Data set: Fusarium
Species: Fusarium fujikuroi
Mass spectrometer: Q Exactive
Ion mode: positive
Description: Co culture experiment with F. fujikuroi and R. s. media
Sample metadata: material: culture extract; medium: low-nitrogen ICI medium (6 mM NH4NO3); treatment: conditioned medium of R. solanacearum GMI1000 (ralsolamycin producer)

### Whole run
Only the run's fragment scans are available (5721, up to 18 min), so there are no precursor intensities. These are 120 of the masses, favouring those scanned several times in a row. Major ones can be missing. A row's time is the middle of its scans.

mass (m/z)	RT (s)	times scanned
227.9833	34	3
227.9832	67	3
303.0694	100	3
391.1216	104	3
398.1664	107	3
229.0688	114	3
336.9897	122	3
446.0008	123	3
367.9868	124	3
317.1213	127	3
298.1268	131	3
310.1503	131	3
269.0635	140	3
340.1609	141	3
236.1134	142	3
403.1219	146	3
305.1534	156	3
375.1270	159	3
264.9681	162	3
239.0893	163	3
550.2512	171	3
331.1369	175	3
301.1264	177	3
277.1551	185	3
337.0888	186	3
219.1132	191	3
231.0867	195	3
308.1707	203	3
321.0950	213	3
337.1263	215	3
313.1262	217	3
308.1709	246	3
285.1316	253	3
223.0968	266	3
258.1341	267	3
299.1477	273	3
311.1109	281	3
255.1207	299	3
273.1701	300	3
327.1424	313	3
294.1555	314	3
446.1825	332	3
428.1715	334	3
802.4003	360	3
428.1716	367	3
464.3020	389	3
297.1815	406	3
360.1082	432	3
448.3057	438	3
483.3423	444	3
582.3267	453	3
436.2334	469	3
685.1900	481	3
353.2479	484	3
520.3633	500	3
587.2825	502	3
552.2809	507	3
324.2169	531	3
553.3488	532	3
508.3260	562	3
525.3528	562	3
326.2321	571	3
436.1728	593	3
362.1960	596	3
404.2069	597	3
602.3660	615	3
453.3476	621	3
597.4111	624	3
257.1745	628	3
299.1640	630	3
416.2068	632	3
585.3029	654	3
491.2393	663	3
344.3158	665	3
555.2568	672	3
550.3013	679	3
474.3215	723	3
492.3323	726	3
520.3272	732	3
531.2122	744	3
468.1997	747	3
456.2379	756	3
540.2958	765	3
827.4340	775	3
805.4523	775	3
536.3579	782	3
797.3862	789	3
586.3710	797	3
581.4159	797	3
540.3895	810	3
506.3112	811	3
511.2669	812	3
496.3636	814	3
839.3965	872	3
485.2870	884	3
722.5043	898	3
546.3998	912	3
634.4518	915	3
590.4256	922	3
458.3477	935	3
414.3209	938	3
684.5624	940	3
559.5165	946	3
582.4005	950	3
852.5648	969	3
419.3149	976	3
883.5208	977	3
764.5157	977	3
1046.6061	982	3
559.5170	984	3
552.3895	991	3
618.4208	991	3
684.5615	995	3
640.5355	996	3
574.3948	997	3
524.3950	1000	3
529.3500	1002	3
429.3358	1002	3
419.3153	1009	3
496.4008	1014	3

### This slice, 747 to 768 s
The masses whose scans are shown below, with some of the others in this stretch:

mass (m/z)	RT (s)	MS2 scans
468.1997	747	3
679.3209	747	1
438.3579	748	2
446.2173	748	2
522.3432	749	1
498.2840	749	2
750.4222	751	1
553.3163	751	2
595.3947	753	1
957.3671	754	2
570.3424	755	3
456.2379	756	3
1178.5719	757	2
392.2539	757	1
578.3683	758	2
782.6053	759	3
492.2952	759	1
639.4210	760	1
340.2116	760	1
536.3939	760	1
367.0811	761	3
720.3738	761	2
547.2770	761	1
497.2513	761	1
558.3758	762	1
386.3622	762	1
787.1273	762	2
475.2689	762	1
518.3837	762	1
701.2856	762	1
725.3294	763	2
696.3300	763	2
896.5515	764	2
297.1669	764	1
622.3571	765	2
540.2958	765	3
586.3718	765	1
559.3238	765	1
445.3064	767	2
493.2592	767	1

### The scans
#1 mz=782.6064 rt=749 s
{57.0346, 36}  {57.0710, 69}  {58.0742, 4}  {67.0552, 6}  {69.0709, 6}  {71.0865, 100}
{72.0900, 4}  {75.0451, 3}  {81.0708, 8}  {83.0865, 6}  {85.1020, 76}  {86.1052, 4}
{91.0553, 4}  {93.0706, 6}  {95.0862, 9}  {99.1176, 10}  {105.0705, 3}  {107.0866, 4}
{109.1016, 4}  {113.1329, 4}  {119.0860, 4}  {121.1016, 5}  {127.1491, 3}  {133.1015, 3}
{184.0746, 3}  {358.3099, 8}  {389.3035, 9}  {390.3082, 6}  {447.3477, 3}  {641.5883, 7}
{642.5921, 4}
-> Tentative composition C45H85NO7P+. (p = 0.78).
Peak formulas, by exact mass:
- 57.0346: C3H5O+
- 57.0710: C4H9+
- 67.0552: C5H7+
- 69.0709: C5H9+
- 71.0865: C5H11+
- 81.0708: C6H9+
- 83.0865: C6H11+
- 85.1020: C6H13+
- 93.0706: C7H9+
- 95.0862: C7H11+
- 99.1176: C7H15+
- 107.0866: C8H11+
- 113.1329: C8H17+
- 119.0860: C9H11+
- 121.1016: C9H13+
- 358.3099: C24H40NO+
- 641.5883: C43H77O3+

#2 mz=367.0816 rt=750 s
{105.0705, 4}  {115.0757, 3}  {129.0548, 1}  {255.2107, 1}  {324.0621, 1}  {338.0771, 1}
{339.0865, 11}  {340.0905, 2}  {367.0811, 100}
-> Tentative composition C20H15O7+. (p = 0.69).
Peak formulas, by exact mass:
- 105.0705: C8H9+
- 339.0865: C19H15O6+ (loss of CO)
- 367.0811: C20H15O7+ precursor

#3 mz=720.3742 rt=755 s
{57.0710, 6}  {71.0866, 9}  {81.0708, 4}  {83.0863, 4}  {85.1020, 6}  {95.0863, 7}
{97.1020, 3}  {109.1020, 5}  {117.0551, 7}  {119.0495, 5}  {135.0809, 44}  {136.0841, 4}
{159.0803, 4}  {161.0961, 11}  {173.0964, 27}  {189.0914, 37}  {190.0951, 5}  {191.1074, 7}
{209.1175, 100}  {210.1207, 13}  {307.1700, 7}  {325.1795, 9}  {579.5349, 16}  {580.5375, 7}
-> Ion C41H54NO10+, likely [M+NH4]+ of C41H50O10; structure open. (p = 0.89).
Peak formulas, by exact mass:
- 57.0710: C4H9+
- 71.0866: C5H11+
- 81.0708: C6H9+
- 83.0863: C6H11+
- 85.1020: C6H13+
- 95.0863: C7H11+
- 109.1020: C8H13+
- 117.0551: C5H9O3+
- 119.0495: C8H7O+
- 135.0809: C9H11O+
- 159.0803: C11H11O+
- 161.0961: C11H13O+
- 173.0964: C12H13O+
- 189.0914: C12H13O2+
- 191.1074: C12H15O2+
- 209.1175: C12H17O3+
- 307.1700: C21H23O2+
- 325.1795: C21H25O3+
Possible structures for C41H50O10 [M+NH4]+ (probability):
- CC(=O)OCC(O)COc1ccc(C(C)(C)c2ccc(OCC(O)COc3ccc(C(C)(C)c4ccc(OCC(O)CO)cc4)cc3)cc2)cc1 (in silico): 13%
- something else: 87%

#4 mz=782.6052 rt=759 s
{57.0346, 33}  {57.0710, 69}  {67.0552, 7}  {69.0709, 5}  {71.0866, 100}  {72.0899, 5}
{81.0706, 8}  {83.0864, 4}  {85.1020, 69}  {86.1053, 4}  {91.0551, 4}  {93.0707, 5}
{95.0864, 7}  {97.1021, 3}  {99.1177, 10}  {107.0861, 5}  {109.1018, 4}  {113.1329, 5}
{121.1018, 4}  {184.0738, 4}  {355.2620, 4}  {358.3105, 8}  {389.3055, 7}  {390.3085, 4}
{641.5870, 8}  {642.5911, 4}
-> Tentative composition C45H85NO7P+. (p = 0.78).
Peak formulas, by exact mass:
- 57.0346: C3H5O+
- 57.0710: C4H9+
- 67.0552: C5H7+
- 69.0709: C5H9+
- 71.0866: C5H11+
- 81.0706: C6H9+
- 83.0864: C6H11+
- 85.1020: C6H13+
- 93.0707: C7H9+
- 95.0864: C7H11+
- 99.1177: C7H15+
- 107.0861: C8H11+
- 113.1329: C8H17+
- 358.3105: C24H40NO+
- 389.3055: C25H41O3+
- 641.5870: C43H77O3+

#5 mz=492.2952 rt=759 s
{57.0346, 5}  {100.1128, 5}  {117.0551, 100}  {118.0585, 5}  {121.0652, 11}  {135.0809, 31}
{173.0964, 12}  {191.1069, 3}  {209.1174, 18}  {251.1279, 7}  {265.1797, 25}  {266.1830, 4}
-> Formula candidates: C27H42NO7+ 0.68. Under C27H42NO7+: assigned ions: 265.1797 C16H25O3+, 251.1279 C14H19O4+, 209.1174 C12H17O3+, 173.0964 C12H13O+, 135.0809 C9H11O+, 121.0652 C8H9O+, 117.0551 C5H9O3+, 100.1128 C6H14N+, 57.0346 C3H5O+.

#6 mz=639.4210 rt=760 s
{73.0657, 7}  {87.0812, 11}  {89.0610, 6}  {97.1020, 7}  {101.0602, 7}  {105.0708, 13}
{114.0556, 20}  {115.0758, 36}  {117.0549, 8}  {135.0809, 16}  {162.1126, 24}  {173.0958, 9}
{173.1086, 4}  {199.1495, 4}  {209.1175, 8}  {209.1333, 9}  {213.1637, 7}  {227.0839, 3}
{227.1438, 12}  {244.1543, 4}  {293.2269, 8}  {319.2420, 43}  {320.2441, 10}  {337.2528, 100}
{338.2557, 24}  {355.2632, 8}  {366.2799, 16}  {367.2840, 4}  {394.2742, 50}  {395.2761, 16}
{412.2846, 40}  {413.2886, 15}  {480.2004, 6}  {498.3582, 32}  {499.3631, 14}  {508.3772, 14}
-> Low-mass fragments fit 135.0809 C9H11O+, 117.0549 C5H9O3+, 115.0758 C6H11O2+, 114.0556 C5H8NO2+, 105.0708 C8H9+, 101.0602 C5H9O2+, 97.1020 C7H13+, 87.0812 C5H11O+, 73.0657 C4H9O+. Formula candidates: C34H59N2O9+ 0.19.

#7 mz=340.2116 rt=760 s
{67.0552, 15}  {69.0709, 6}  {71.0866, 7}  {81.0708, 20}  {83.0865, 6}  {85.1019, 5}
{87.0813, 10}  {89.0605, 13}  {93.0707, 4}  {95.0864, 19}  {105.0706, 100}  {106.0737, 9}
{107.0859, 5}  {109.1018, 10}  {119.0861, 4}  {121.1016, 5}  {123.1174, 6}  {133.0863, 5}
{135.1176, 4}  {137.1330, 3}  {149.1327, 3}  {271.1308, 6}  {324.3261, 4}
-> Tentative composition C18H30NO5+. (p = 0.63).
Peak formulas, by exact mass:
- 67.0552: C5H7+
- 69.0709: C5H9+
- 71.0866: C5H11+
- 81.0708: C6H9+
- 83.0865: C6H11+
- 85.1019: C6H13+
- 87.0813: C5H11O+
- 93.0707: C7H9+
- 95.0864: C7H11+
- 105.0706: C8H9+
- 107.0859: C8H11+
- 109.1018: C8H13+
- 121.1016: C9H13+
- 123.1174: C9H15+
- 135.1176: C10H15+

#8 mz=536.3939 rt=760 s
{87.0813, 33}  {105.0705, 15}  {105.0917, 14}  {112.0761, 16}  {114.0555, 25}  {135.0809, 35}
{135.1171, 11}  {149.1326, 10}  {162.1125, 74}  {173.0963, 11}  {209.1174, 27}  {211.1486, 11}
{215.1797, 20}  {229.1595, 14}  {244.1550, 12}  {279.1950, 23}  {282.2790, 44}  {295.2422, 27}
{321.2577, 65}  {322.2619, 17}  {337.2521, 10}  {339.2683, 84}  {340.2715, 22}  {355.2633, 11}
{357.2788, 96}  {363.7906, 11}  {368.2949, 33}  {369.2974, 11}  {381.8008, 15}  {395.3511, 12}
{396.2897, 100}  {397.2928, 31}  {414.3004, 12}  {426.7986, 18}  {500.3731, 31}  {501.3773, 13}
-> Ion C31H54NO6+, likely [M+H]+ of C31H53NO6; structure open. (p = 0.95). Class: Steroids and steroid derivatives.
Peak formulas, by exact mass:
- 87.0813: C5H11O+
- 105.0705: C8H9+
- 105.0917: C5H13O2+
- 112.0761: C6H10NO+
- 114.0555: C5H8NO2+
- 135.0809: C9H11O+
- 135.1171: C10H15+
- 149.1326: C11H17+
- 162.1125: C7H16NO3+
- 173.0963: C12H13O+
- 209.1174: C12H17O3+
- 211.1486: C16H19+
- 215.1797: C16H23+
- 229.1595: C16H21O+
- 244.1550: C12H22NO4+
- 279.1950: C17H27O3+
- 282.2790: C18H36NO+
- 357.2788: C24H37O2+
- 395.3511: C25H47O3+
- 396.2897: C23H40O5+•
- 500.3731: C31H50NO4+ (loss of 2 H2O)

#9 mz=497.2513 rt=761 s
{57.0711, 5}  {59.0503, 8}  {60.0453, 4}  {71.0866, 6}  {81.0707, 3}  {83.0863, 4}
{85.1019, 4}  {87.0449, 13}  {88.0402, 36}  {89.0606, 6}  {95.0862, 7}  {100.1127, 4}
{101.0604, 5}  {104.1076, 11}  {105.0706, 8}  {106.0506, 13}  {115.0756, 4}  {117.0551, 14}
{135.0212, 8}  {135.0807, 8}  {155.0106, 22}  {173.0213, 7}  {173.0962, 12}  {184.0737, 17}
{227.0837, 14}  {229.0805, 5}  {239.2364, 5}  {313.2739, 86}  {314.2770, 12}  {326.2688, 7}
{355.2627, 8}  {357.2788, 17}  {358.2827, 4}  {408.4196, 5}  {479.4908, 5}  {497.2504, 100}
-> Low-mass fragments fit 135.0807 C9H11O+, 117.0551 C5H9O3+, 115.0756 C6H11O2+, 106.0506 C3H8NO3+, 105.0706 C8H9+, 104.1076 C5H14NO+, 101.0604 C5H9O2+, 95.0862 C7H11+, 89.0606 C4H9O2+, 88.0402 C3H6NO2+, 87.0449 C4H7O2+.

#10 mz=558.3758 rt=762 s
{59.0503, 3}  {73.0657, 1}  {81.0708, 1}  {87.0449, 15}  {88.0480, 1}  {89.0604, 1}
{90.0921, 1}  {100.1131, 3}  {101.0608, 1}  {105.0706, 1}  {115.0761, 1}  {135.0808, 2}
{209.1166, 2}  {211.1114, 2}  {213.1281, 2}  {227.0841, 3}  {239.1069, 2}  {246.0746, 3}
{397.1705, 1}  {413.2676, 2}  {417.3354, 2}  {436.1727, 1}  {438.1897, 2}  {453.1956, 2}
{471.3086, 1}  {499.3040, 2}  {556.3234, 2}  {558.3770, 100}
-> Comes out with scan 8, and together they fit one molecule, C31H53NO6, as [M+H]+ there and [M+Na]+ here. The ion is then C31H53NNaO6+.
Peak formulas, by exact mass:
- 59.0503: C3H7O+
- 81.0708: C6H9+
- 87.0449: C4H7O2+
- 90.0921: C4H12NO+
- 100.1131: C6H14N+
- 101.0608: C5H9O2+
- 105.0706: C8H9+
- 115.0761: C6H11O2+
- 135.0808: C9H11O+
- 211.1114: C15H15O+
- 213.1281: C15H17O+
- 239.1069: C16H15O2+
- 246.0746: C11H13NNaO4+
- 413.2676: C24H38NaO4+
- 471.3086: C27H44NaO5+ (loss of C4H9NO)
- 499.3040: C28H44NaO6+ (loss of C3H9N)
- 558.3770: C31H53NNaO6+ precursor

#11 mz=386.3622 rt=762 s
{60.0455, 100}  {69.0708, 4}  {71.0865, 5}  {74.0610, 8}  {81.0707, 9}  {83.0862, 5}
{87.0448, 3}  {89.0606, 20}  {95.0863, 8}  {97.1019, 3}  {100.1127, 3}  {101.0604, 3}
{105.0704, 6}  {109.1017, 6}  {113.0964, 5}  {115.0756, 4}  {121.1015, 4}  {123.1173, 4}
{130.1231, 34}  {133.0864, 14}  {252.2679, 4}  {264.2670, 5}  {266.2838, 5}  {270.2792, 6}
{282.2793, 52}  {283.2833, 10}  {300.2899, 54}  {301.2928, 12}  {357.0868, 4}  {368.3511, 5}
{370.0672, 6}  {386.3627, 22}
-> Probably Cer 23:0;O2, C23H47NO3, as [M+H]+. (p = 0.77).
Peak formulas, by exact mass:
- 60.0455: C2H6NO+
- 71.0865: C5H11+
- 74.0610: C3H8NO+
- 81.0707: C6H9+
- 83.0862: C6H11+
- 95.0863: C7H11+
- 105.0704: C8H9+
- 109.1017: C8H13+
- 113.0964: C7H13O+
- 121.1015: C9H13+
- 130.1231: C7H16NO+
- 266.2838: C18H36N+
- 270.2792: C17H36NO+
- 282.2793: C18H36NO+
- 300.2899: C18H38NO2+ (loss of C5H10O)
- 386.3627: C23H48NO3+ precursor

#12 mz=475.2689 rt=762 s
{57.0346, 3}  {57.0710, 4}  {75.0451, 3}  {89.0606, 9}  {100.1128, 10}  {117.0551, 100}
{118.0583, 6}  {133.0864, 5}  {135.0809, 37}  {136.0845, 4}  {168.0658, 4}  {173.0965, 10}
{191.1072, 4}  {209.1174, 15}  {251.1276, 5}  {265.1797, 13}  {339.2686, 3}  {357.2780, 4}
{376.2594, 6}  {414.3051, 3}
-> Tentative composition C27H39O7+. (p = 0.60).
Peak formulas, by exact mass:
- 117.0551: C5H9O3+
- 135.0809: C9H11O+
- 173.0965: C12H13O+
- 209.1174: C12H17O3+
- 251.1276: C14H19O4+
- 265.1797: C16H25O3+
Possible structures for C27H38O7 [M+H]+ (probability):
- CCOc1ccc(COC2C(C3COC4(CCCCC4)O3)OC3OC4(CCCCC4)OC32)cc1: 20%
- CCOc1ccc(COCC2OC3OC4(CCCCC4)OC3C3OC4(CCCCC4)OC23)cc1: 11%
- Cc1cc(CCC(=O)CCc2cc(C)c(OCC(O)CO)c(C)c2)cc(C)c1OCC(O)CO: 7%
- something else: 62%

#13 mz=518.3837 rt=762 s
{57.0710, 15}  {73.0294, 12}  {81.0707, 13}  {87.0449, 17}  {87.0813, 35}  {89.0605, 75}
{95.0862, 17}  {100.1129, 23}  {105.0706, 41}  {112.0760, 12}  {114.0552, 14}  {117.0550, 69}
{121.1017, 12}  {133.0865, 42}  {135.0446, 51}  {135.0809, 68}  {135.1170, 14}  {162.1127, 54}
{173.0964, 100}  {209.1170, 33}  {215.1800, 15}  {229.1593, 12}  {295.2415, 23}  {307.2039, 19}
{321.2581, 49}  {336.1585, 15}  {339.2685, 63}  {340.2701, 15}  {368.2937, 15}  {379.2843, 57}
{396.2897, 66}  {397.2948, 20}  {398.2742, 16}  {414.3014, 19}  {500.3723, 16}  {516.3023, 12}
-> Tentative composition C31H52NO5+. (p = 0.70).
Peak formulas, by exact mass:
- 57.0710: C4H9+
- 73.0294: C3H5O2+
- 81.0707: C6H9+
- 87.0449: C4H7O2+
- 87.0813: C5H11O+
- 95.0862: C7H11+
- 100.1129: C6H14N+
- 105.0706: C8H9+
- 112.0760: C6H10NO+
- 114.0552: C5H8NO2+
- 117.0550: C5H9O3+
- 121.1017: C9H13+
- 135.0446: C8H7O2+
- 135.0809: C9H11O+
- 135.1170: C10H15+
- 162.1127: C7H16NO3+
- 173.0964: C12H13O+
- 209.1170: C12H17O3+
- 215.1800: C16H23+
- 229.1593: C16H21O+
- 295.2415: C22H31+
- 339.2685: C24H35O+
- 379.2843: C23H39O4+
- 396.2897: C23H40O5+•
- 414.3014: C26H40NO3+

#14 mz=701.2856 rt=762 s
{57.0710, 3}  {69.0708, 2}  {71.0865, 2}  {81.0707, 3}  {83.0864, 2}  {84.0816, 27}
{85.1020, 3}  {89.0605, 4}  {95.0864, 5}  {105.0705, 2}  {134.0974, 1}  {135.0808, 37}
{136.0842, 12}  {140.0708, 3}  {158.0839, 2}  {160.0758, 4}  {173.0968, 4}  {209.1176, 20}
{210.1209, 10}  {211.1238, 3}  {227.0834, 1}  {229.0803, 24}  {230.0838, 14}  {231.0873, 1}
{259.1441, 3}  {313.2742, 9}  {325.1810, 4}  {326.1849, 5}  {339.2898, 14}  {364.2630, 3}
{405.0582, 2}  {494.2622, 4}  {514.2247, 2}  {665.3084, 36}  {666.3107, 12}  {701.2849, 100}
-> Low-mass fragments fit 135.0808 C9H11O+, 95.0864 C7H11+, 89.0605 C4H9O2+, 85.1020 C6H13+, 84.0816 C5H10N+, 81.0707 C6H9+.

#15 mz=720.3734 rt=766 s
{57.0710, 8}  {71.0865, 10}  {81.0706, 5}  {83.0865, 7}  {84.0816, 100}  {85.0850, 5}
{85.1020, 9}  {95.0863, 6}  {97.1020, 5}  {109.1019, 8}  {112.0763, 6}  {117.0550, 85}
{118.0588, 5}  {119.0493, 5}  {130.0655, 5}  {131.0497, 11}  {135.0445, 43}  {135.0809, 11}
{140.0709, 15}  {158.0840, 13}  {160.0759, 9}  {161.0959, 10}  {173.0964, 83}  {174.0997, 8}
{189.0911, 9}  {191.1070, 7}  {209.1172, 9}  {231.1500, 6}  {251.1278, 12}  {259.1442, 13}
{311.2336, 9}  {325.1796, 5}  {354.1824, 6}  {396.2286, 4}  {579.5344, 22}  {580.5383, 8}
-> Tentative composition C41H54NO10+. (p = 0.87). Class: Benzene and substituted derivatives. A better scan would help confirm this.
Peak formulas, by exact mass:
- 57.0710: C4H9+
- 71.0865: C5H11+
- 81.0706: C6H9+
- 83.0865: C6H11+
- 85.1020: C6H13+
- 95.0863: C7H11+
- 97.1020: C7H13+
- 109.1019: C8H13+
- 117.0550: C5H9O3+
- 119.0493: C8H7O+
- 131.0497: C9H7O+
- 135.0445: C8H7O2+
- 135.0809: C9H11O+
- 160.0759: C10H10NO+
- 161.0959: C11H13O+
- 173.0964: C12H13O+
- 189.0911: C12H13O2+
- 191.1070: C12H15O2+
- 209.1172: C12H17O3+
- 251.1278: C14H19O4+
- 325.1796: C21H25O3+

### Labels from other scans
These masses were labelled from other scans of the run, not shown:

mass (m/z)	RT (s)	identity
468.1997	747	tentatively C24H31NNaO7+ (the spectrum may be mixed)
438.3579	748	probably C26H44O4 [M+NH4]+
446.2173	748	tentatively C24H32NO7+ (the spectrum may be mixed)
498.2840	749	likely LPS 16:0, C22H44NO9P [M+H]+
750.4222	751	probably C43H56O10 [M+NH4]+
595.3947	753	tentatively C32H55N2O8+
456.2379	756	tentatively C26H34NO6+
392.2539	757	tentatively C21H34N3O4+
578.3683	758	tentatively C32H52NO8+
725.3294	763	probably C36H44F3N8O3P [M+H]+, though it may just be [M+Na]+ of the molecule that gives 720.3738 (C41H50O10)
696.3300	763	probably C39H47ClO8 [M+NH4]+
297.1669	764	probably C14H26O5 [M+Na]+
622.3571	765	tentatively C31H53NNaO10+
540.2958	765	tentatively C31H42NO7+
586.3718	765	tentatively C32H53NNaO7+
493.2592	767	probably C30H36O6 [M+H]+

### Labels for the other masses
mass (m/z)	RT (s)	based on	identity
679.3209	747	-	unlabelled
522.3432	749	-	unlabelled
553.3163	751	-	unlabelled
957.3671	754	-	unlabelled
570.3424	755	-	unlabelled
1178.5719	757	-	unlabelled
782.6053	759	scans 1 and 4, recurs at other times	tentatively C45H85NO7P+ (perhaps background, or a peak's tail)
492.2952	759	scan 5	unlabelled
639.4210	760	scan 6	unlabelled
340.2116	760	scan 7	tentatively C18H30NO5+
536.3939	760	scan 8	probably C31H53NO6 [M+H]+
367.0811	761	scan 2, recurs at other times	tentatively C20H15O7+ (perhaps background, or a peak's tail)
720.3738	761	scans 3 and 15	probably C41H50O10 [M+NH4]+
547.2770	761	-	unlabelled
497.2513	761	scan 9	unlabelled
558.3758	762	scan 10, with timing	probably [M+Na]+ of the molecule that gives 536.3939 (C31H53NO6)
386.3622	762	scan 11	likely Cer 23:0;O2, C23H47NO3 [M+H]+
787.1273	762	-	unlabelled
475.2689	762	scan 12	tentatively C27H39O7+
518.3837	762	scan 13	tentatively C31H52NO5+
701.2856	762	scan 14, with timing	probably [M+Na]+ of the molecule that gives 696.3300 (C39H47ClO8)
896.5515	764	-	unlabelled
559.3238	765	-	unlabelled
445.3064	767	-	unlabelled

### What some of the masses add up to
- At 760 s, 2 masses probably come from one molecule, C31H53NO6: 536.3939 [M+H]+ and 558.3758 [M+Na]+.
- At 763 s, 2 masses probably come from one molecule, C39H47ClO8: 696.3300 [M+NH4]+ and 701.2856 [M+Na]+.